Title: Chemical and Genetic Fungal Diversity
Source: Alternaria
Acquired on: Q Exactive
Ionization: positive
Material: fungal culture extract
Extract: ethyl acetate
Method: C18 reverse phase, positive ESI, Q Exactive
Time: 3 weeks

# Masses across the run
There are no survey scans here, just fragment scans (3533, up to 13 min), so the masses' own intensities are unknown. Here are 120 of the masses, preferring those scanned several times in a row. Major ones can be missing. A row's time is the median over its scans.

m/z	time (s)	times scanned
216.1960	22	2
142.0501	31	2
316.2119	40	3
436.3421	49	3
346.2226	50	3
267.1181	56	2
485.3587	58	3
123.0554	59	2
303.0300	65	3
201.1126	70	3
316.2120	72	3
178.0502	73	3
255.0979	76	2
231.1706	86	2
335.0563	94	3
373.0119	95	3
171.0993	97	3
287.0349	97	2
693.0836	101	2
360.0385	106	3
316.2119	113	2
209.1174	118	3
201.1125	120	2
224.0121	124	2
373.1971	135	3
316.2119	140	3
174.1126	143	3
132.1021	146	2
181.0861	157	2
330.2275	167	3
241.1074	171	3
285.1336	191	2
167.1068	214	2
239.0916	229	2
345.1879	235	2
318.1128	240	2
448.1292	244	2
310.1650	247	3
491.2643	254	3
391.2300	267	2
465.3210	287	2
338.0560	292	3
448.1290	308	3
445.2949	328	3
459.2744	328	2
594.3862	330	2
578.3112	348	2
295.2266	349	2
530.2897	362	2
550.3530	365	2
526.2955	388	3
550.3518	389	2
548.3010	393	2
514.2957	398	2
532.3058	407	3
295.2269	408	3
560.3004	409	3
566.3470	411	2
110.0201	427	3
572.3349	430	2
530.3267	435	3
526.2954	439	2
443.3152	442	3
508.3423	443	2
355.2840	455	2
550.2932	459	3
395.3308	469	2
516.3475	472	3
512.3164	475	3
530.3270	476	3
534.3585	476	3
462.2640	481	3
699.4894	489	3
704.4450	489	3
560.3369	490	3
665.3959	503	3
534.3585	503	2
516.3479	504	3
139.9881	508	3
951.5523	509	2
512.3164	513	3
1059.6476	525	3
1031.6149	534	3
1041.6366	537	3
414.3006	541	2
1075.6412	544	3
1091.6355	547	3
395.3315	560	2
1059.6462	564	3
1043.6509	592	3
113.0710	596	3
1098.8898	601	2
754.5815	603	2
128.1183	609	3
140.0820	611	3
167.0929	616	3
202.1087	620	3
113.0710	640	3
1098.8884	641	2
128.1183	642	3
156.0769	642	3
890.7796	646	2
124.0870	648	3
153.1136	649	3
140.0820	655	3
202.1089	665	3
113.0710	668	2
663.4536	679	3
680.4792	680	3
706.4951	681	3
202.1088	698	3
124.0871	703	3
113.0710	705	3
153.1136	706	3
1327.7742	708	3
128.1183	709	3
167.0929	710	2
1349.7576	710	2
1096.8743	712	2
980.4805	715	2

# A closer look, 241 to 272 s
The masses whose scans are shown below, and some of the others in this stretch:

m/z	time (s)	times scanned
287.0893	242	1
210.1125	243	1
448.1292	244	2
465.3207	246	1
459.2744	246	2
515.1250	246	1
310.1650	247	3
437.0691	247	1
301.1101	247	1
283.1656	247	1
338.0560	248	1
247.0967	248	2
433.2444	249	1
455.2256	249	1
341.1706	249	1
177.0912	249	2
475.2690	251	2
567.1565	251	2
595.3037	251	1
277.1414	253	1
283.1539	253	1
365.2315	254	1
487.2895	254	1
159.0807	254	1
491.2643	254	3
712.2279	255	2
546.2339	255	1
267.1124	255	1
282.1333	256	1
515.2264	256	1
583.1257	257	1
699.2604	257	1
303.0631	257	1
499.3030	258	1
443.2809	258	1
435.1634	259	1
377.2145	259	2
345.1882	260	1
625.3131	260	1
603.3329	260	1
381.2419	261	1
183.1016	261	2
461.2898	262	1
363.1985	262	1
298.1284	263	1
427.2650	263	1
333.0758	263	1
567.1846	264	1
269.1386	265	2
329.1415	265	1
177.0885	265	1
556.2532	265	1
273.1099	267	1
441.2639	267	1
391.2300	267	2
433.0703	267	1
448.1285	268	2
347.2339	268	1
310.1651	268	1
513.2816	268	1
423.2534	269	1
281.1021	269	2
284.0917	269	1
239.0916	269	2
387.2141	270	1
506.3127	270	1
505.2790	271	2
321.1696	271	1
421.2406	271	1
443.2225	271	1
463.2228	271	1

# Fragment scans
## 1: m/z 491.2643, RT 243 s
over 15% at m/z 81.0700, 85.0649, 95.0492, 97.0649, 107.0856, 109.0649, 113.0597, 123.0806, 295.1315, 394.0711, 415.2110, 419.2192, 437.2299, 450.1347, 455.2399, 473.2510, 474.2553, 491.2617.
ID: C27H39O8+; most likely C27H38O8 as [M+H]+. No structure assigned. A better scan would help confirm this.
Peak formulas, by exact mass: 81.0700 = C6H9+ | 85.0649 = C5H9O+ | 95.0492 = C6H7O+ | 97.0649 = C6H9O+ | 107.0856 = C8H11+ | 109.0649 = C7H9O+ | 113.0597 = C6H9O2+ | 123.0806 = C8H11O+ | 415.2110 = C24H31O6+ (C3H8O2 lost) | 491.2617 = C27H39O8+ (precursor)

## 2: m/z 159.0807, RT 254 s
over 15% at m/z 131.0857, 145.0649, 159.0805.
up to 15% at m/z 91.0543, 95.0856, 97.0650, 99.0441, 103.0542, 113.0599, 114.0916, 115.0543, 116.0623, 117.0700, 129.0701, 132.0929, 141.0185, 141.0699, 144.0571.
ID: Ion formula C11H11O+; adduct and structure open.
Peak formulas, by exact mass: 91.0543 = C7H7+ (C4H4O lost) | 103.0542 = C8H7+ (C3H4O lost) | 115.0543 = C9H7+ (C2H4O lost) | 116.0623 = C9H8+• | 117.0700 = C9H9+ (C2H2O lost) | 129.0701 = C10H9+ (CH2O lost) | 131.0857 = C10H11+ (CO lost) | 141.0699 = C11H9+ (H2O lost) | 144.0571 = C10H8O+• | 145.0649 = C10H9O+ (CH2 lost) | 159.0805 = C11H11O+ (precursor)

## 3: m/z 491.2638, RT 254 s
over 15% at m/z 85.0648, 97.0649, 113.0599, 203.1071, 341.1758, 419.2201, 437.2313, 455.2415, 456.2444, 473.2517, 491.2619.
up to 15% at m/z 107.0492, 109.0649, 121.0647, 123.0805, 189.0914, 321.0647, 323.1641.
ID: C27H39O8+; most likely C27H38O8 as [M+H]+. No structure assigned.
Peak formulas, by exact mass: 85.0648 = C5H9O+ | 97.0649 = C6H9O+ | 107.0492 = C7H7O+ | 109.0649 = C7H9O+ | 113.0599 = C6H9O2+ | 121.0647 = C8H9O+ | 123.0805 = C8H11O+ | 189.0914 = C12H13O2+ | 203.1071 = C13H15O2+ | 341.1758 = C21H25O4+ | 437.2313 = C27H33O5+ (3 H2O lost) | 491.2619 = C27H39O8+ (precursor)

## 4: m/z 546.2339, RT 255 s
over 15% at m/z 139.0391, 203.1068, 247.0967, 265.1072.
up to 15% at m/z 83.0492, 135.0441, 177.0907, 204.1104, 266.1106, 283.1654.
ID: C28H36NO10+; most likely C14H16O5 as [2M+NH4]+. No structure assigned. Another ion of the same compound would help confirm this.
Peak formulas, by exact mass: 139.0391 = C7H7O3+ | 177.0907 = C11H13O2+ | 203.1068 = C13H15O2+ | 247.0967 = C14H15O4+ | 265.1072 = C14H17O5+

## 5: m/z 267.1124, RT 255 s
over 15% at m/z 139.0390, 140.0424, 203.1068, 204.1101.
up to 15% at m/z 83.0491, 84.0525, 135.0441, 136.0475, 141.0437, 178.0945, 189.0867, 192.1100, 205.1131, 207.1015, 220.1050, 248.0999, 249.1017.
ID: Low-mass fragments fit 83.0491 C5H7O+.

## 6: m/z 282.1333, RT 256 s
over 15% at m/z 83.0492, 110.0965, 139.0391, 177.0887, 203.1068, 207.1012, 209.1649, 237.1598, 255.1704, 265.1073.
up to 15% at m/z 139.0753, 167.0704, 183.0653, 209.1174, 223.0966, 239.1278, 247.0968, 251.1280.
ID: Ion formula C14H20NO5+; adduct and structure open.
Peak formulas, by exact mass: 83.0492 = C5H7O+ | 139.0391 = C7H7O3+ | 139.0753 = C8H11O2+ | 167.0704 = C9H11O3+ | 183.0653 = C9H11O4+ (C5H9NO lost) | 203.1068 = C13H15O2+ (CH5NO3 lost) | 207.1012 = C12H15O3+ (C2H5NO2 lost) | 209.1174 = C12H17O3+ (C2H3NO2 lost) | 223.0966 = C12H15O4+ (C2H5NO lost) | 239.1278 = C13H19O4+ (HNCO lost) | 247.0968 = C14H15O4+ (H2O + NH3 lost) | 265.1073 = C14H17O5+ (NH3 lost)

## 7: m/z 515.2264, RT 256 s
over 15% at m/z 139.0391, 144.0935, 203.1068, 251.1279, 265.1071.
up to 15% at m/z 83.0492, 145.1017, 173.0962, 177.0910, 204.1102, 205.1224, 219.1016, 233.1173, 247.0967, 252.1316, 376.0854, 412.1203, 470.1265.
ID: Ion formula C28H35O9+; adduct and structure open.
Peak formulas, by exact mass: 83.0492 = C5H7O+ | 139.0391 = C7H7O3+ | 144.0935 = C11H12+• | 145.1017 = C11H13+ | 173.0962 = C12H13O+ | 177.0910 = C11H13O2+ | 203.1068 = C13H15O2+ | 205.1224 = C13H17O2+ | 219.1016 = C13H15O3+ | 233.1173 = C14H17O3+ | 247.0967 = C14H15O4+ | 251.1279 = C14H19O4+ | 265.1071 = C14H17O5+

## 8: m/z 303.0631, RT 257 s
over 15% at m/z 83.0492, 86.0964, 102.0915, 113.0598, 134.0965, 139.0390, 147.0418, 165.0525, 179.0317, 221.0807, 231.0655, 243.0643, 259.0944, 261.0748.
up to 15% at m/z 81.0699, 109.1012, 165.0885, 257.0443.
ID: Low-mass fragments fit 139.0390 C7H7O3+, 134.0965 C9H12N+, 113.0598 C6H9O2+, 109.1012 C8H13+, 102.0915 C5H12NO+, 86.0964 C5H12N+, 83.0492 C5H7O+, 81.0699 C6H9+. Possible markers: 86.0964 (leucine or isoleucine immonium).

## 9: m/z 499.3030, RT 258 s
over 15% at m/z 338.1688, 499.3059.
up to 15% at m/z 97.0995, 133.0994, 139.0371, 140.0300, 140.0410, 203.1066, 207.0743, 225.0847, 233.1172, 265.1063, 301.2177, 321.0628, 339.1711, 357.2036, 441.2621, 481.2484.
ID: Ion formula probably C28H44NaO6+.

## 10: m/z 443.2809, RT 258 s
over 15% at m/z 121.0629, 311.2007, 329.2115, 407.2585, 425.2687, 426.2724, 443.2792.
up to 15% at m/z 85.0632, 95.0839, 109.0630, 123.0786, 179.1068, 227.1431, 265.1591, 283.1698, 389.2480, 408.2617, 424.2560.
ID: C27H39O5+; most likely C27H38O5 as [M+H]+. No structure assigned.
Ranked candidates for C27H38O5 [M+H]+: CC1CCC2(OC1)OC1CC3C4CC=C5CC(=O)CCC5(C)C4CC(=O)C3(C)C1(O)C2C (0.13) | other (0.87)
Peak formulas, by exact mass: 179.1068 = C11H15O2+ | 227.1431 = C16H19O+ | 265.1591 = C19H21O+ | 283.1698 = C19H23O2+ | 311.2007 = C21H27O2+ | 329.2115 = C21H29O3+ | 389.2480 = C27H33O2+ (3 H2O lost) | 407.2585 = C27H35O3+ (2 H2O lost) | 425.2687 = C27H37O4+ (H2O lost) | 443.2792 = C27H39O5+ (precursor)

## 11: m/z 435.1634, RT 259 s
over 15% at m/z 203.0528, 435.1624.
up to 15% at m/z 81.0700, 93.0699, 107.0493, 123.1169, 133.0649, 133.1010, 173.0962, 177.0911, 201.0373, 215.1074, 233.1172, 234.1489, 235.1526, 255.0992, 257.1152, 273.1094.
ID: C20H28NaO9+; most likely C20H28O9 as [M+Na]+. No structure assigned.
Peak formulas, by exact mass: 81.0700 = C6H9+ | 93.0699 = C7H9+ | 107.0493 = C7H7O+ | 123.1169 = C9H15+ | 133.0649 = C9H9O+ | 133.1010 = C10H13+ | 173.0962 = C12H13O+ | 177.0911 = C11H13O2+ | 201.0373 = C6H10NaO6+ | 203.0528 = C6H12NaO6+ | 215.1074 = C14H15O2+ | 233.1172 = C14H17O3+ | 255.0992 = C14H16NaO3+ | 257.1152 = C14H18NaO3+ | 273.1094 = C14H18NaO4+ | 435.1624 = C20H28NaO9+ (precursor)

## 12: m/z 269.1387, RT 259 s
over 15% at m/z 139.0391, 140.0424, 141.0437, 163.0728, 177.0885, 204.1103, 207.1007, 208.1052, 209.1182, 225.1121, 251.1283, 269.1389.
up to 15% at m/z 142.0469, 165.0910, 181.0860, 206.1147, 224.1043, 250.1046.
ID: Ion formula C14H21O5+; adduct and structure open. A better scan would help confirm this.

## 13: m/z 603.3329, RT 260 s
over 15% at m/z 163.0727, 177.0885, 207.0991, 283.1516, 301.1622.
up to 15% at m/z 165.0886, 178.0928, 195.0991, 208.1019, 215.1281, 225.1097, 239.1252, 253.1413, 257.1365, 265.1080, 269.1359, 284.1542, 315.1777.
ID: No confident match or formula.

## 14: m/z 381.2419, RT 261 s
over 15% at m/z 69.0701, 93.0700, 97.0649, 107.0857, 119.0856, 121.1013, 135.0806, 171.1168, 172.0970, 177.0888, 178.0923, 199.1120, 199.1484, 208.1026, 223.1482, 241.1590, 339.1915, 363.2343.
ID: Ion formula probably C25H33O3+.
Peak formulas, by exact mass: 69.0701 = C5H9+ | 93.0700 = C7H9+ | 97.0649 = C6H9O+ | 107.0857 = C8H11+ | 119.0856 = C9H11+ | 135.0806 = C9H11O+ | 171.1168 = C13H15+ | 199.1120 = C14H15O+ | 199.1484 = C15H19+ | 223.1482 = C17H19+ | 241.1590 = C17H21O+

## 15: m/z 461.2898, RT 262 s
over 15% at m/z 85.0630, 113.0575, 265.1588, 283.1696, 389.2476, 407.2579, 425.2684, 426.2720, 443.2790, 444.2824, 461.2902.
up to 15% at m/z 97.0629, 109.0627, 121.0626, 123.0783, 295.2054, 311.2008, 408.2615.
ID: C27H41O6+; most likely C27H40O6 as [M+H]+. No structure assigned.
Peak formulas, by exact mass: 283.1696 = C19H23O2+ | 295.2054 = C21H27O+ | 311.2008 = C21H27O2+ | 389.2476 = C27H33O2+ | 407.2579 = C27H35O3+ (3 H2O lost) | 425.2684 = C27H37O4+ (2 H2O lost) | 443.2790 = C27H39O5+ (H2O lost) | 461.2902 = C27H41O6+ (precursor)

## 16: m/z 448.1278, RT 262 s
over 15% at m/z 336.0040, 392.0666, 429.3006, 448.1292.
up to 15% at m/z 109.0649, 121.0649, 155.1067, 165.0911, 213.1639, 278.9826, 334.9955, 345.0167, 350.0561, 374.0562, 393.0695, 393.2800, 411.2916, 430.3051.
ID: Likely metal adduct ion.

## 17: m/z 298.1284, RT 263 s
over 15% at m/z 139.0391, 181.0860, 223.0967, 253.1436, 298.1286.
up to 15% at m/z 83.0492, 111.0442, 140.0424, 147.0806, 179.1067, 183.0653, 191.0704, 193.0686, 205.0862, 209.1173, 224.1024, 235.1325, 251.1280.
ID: Ion formula probably C14H20NO6+.
Peak formulas, by exact mass: 83.0492 = C5H7O+ | 111.0442 = C6H7O2+ | 139.0391 = C7H7O3+ | 147.0806 = C10H11O+ | 181.0860 = C10H13O3+ | 191.0704 = C11H11O3+ | 205.0862 = C12H13O3+ (C2H7NO3 lost) | 209.1173 = C12H17O3+ (C2H3NO3 lost) | 223.0967 = C12H15O4+ (C2H5NO2 lost) | 298.1286 = C14H20NO6+ (precursor)

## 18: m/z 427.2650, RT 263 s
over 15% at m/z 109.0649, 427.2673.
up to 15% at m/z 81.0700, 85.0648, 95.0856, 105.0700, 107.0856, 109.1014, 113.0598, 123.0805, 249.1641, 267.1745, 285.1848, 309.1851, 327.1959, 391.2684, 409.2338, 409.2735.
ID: Low-mass fragments fit 123.0805 C8H11O+, 113.0598 C6H9O2+, 109.1014 C8H13+, 109.0649 C7H9O+, 107.0856 C8H11+, 105.0700 C8H9+, 95.0856 C7H11+, 85.0648 C5H9O+, 81.0700 C6H9+.

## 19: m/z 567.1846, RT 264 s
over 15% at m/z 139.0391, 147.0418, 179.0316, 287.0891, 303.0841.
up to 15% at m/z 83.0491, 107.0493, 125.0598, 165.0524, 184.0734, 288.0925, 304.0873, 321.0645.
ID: C28H32NaO11+; most likely C28H32O11 as [M+Na]+. No structure assigned. A better scan would help confirm this.
Peak formulas, by exact mass: 83.0491 = C5H7O+ | 125.0598 = C7H9O2+ | 139.0391 = C7H7O3+ | 147.0418 = C7H8NaO2+ | 165.0524 = C7H10NaO3+ | 179.0316 = C7H8NaO4+ | 287.0891 = C14H16NaO5+ | 303.0841 = C14H16NaO6+

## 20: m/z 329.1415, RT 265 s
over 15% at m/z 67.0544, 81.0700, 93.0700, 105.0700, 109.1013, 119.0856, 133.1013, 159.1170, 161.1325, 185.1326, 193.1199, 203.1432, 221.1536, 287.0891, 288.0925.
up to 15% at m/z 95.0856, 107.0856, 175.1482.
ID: Low-mass fragments fit 161.1325 C12H17+, 159.1170 C12H15+, 133.1013 C10H13+, 119.0856 C9H11+, 109.1013 C8H13+, 107.0856 C8H11+, 105.0700 C8H9+, 95.0856 C7H11+, 93.0700 C7H9+, 81.0700 C6H9+, 67.0544 C5H7+.

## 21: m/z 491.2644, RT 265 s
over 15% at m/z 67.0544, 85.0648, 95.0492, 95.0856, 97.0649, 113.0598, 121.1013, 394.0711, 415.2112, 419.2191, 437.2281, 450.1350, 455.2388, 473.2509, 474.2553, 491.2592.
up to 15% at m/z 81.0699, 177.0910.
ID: C27H39O8+; most likely C27H38O8 as [M+H]+. No structure assigned.
Peak formulas, by exact mass: 67.0544 = C5H7+ | 81.0699 = C6H9+ | 85.0648 = C5H9O+ | 95.0492 = C6H7O+ | 95.0856 = C7H11+ | 97.0649 = C6H9O+ | 113.0598 = C6H9O2+ | 177.0910 = C11H13O2+ | 415.2112 = C24H31O6+ (C3H8O2 lost) | 491.2592 = C27H39O8+ (precursor)

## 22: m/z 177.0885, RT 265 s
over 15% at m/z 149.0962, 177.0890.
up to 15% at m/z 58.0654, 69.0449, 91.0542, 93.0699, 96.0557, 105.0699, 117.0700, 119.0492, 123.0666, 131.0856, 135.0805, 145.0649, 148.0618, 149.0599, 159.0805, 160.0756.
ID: Ion formula probably C7H9N6+. A better scan would help confirm this.

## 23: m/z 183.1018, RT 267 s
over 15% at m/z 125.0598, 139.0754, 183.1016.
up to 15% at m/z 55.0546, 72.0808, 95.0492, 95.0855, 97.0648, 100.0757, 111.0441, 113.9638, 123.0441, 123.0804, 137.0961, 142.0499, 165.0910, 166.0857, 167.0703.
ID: C10H15O3+; most likely C10H14O3 as [M+H]+. No structure assigned.
Peak formulas, by exact mass: 55.0546 = C4H7+ | 95.0492 = C6H7O+ (C4H8O2 lost) | 95.0855 = C7H11+ (C3H4O3 lost) | 97.0648 = C6H9O+ (C4H6O2 lost) | 111.0441 = C6H7O2+ (C4H8O lost) | 123.0441 = C7H7O2+ (C3H8O lost) | 123.0804 = C8H11O+ (C2H4O2 lost) | 125.0598 = C7H9O2+ (C3H6O lost) | 137.0961 = C9H13O+ (CH2O2 lost) | 139.0754 = C8H11O2+ (C2H4O lost) | 165.0910 = C10H13O2+ (H2O lost) | 167.0703 = C9H11O3+ (CH4 lost) | 183.1016 = C10H15O3+ (precursor)

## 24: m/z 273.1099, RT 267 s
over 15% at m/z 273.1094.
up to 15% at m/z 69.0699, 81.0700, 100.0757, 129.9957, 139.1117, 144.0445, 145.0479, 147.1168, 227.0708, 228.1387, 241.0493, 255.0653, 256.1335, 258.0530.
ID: Ion formula C14H18NaO4+; adduct and structure open. Another ion of the same compound would help confirm this.

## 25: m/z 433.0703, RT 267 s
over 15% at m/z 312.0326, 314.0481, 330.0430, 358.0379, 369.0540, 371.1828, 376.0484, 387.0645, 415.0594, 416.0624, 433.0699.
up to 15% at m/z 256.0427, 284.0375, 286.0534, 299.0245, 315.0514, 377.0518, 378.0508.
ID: Likely iron adduct ion: FeC18H21N2O7+.

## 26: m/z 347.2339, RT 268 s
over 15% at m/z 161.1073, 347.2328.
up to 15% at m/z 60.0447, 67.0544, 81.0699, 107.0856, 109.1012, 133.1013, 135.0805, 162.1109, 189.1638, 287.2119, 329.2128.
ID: Tentative formulas, best first: C20H31N2O3+, score 0.09. Low-mass fragments fit 161.1073 C10H13N2+, 109.1012 C8H13+.

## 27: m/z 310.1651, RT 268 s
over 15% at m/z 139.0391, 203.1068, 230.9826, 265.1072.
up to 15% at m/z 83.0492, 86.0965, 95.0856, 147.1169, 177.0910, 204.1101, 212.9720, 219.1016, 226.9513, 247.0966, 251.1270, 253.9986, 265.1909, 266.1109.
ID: C16H24NO5+; most likely C16H20O5 as [M+NH4]+. No structure assigned.
Peak formulas, by exact mass: 83.0492 = C5H7O+ | 139.0391 = C7H7O3+ | 177.0910 = C11H13O2+ | 203.1068 = C13H15O2+ | 247.0966 = C14H15O4+ | 251.1270 = C14H19O4+ (C2H5NO lost) | 265.1072 = C14H17O5+ (C2H7N lost)

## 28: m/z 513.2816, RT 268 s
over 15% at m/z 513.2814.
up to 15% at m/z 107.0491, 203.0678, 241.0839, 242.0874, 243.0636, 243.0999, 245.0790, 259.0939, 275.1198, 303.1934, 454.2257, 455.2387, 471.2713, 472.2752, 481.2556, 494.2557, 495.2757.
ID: Ion formula probably C28H42NaO7+.
Peak formulas, by exact mass: 107.0491 = C7H7O+ | 203.0678 = C10H12NaO3+ | 241.0839 = C13H14NaO3+ | 243.0636 = C12H12NaO4+ | 243.0999 = C13H16NaO3+ | 245.0790 = C12H14NaO4+ | 259.0939 = C13H16NaO4+ | 303.1934 = C17H28NaO3+ | 471.2713 = C26H40NaO6+ (C2H2O lost) | 481.2556 = C27H38NaO6+ (CH4O lost) | 513.2814 = C28H42NaO7+ (precursor)

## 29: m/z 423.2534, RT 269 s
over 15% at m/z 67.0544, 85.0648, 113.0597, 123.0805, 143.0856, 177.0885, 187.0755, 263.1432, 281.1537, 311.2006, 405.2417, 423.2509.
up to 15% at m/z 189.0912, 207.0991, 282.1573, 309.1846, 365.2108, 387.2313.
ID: Level 4: C27H35O4+.
Peak formulas, by exact mass: 67.0544 = C5H7+ | 85.0648 = C5H9O+ | 113.0597 = C6H9O2+ | 123.0805 = C8H11O+ | 143.0856 = C11H11+ | 187.0755 = C12H11O2+ | 189.0912 = C12H13O2+ | 263.1432 = C19H19O+ | 281.1537 = C19H21O2+ | 309.1846 = C21H25O2+ | 311.2006 = C21H27O2+ | 365.2108 = C24H29O3+ (C3H6O lost) | 387.2313 = C27H31O2+ (2 H2O lost) | 405.2417 = C27H33O3+ (H2O lost) | 423.2509 = C27H35O4+ (precursor)

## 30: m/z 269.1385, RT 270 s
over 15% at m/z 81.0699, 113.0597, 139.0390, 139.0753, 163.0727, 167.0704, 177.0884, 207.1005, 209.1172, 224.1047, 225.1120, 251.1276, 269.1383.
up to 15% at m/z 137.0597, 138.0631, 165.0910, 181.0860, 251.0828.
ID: C14H21O5+; most likely C14H20O5 as [M+H]+. No structure assigned.
Ranked candidates for C14H20O5 [M+H]+: COc1cc(C(C)=CC(C)(O)C(C)O)oc(=O)c1C (0.20) | COc1cc(C(C)(O)C=C(C)C(C)O)oc(=O)c1C (0.04) | other (0.76)
Peak formulas, by exact mass: 81.0699 = C6H9+ | 113.0597 = C6H9O2+ | 137.0597 = C8H9O2+ | 139.0390 = C7H7O3+ | 139.0753 = C8H11O2+ | 165.0910 = C10H13O2+ | 167.0704 = C9H11O3+ | 181.0860 = C10H13O3+ (C4H8O2 lost) | 209.1172 = C12H17O3+ (C2H4O2 lost) | 224.1047 = C12H16O4+• | 225.1120 = C12H17O4+ (C2H4O lost) | 251.1276 = C14H19O4+ (H2O lost) | 269.1383 = C14H21O5+ (precursor)

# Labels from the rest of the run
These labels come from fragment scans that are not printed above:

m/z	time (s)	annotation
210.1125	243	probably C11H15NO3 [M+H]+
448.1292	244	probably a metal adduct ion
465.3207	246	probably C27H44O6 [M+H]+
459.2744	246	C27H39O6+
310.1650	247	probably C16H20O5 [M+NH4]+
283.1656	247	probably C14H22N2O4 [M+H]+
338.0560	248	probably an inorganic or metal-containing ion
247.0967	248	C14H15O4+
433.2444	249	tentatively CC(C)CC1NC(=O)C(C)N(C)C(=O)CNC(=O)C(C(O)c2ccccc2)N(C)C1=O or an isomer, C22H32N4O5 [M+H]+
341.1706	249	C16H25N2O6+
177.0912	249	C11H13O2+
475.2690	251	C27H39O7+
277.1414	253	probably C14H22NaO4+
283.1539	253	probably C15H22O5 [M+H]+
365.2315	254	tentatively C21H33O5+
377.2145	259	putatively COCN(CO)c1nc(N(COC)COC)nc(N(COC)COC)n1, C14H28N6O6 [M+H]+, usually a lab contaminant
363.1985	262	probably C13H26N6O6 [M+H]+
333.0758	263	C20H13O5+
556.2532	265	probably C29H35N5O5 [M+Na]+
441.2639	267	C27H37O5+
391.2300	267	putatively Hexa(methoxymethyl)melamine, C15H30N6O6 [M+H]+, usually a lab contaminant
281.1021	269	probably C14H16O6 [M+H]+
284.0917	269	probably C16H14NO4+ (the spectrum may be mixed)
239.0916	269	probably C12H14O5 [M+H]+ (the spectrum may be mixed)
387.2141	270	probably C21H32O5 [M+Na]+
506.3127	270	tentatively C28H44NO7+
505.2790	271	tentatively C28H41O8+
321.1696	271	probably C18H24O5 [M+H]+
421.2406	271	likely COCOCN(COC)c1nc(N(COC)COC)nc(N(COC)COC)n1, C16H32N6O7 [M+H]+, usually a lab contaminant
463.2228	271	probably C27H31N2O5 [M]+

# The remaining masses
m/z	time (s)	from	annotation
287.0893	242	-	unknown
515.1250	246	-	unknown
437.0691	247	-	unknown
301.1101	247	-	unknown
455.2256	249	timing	probably [M+Na]+ of the molecule that gives 433.2444 (C22H32N4O5)
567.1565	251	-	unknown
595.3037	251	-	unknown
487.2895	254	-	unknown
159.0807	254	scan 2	C11H11O+
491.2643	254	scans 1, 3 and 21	probably C27H38O8 [M+H]+
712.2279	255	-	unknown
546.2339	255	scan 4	probably C14H16O5 [2M+NH4]+
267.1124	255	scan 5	unknown
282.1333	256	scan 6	C14H20NO5+
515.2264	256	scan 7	C28H35O9+
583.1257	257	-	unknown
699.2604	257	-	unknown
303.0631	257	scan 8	unknown
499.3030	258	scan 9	tentatively C28H44NaO6+
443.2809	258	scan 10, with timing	probably [M+H-H2O]+ of the molecule that gives 461.2898 (C27H40O6)
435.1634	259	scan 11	probably C20H28O9 [M+Na]+
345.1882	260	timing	probably [M+H-H2O]+ of the molecule that gives 363.1985 (C13H26N6O6)
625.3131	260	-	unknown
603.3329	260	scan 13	unknown
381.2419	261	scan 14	tentatively C25H33O3+
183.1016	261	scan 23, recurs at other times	probably C10H14O3 [M+H]+ (perhaps background, or a peak's tail)
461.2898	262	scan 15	probably C27H40O6 [M+H]+
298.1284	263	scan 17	tentatively C14H20NO6+
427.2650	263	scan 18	unknown
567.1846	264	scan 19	probably C28H32O11 [M+Na]+
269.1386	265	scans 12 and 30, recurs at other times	probably C14H20O5 [M+H]+ (perhaps background, or a peak's tail)
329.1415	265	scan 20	unknown
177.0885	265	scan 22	tentatively C7H9N6+
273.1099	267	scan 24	probably C14H18NaO4+
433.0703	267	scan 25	probably an iron adduct ion
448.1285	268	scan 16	probably a metal adduct ion
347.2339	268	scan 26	unknown
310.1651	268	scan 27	probably C16H20O5 [M+NH4]+
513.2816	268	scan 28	tentatively C28H42NaO7+
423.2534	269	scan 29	C27H35O4+
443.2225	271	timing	probably [M+Na]+ of the molecule that gives 421.2406 (likely COCOCN(COC)c1nc(N(COC)COC)nc(N(COC)COC)n1), usually a lab contaminant

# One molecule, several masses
- At 249 s, 2 masses probably come from one molecule, tentatively CC(C)CC1NC(=O)C(C)N(C)C(=O)CNC(=O)C(C(O)c2ccccc2)N(C)C1=O or an isomer (C22H32N4O5): 433.2444 [M+H]+ and 455.2256 [M+Na]+.
- At 262 s, 2 masses probably come from one molecule, C27H40O6: 461.2898 [M+H]+ and 443.2809 [M+H-H2O]+.
- At 262 s, 2 masses probably come from one molecule, C13H26N6O6: 363.1985 [M+H]+ and 345.1882 [M+H-H2O]+.
- At 271 s, 2 masses probably come from one molecule, likely COCOCN(COC)c1nc(N(COC)COC)nc(N(COC)COC)n1 (C16H32N6O7), usually a lab contaminant: 421.2406 [M+H]+ and 443.2225 [M+Na]+.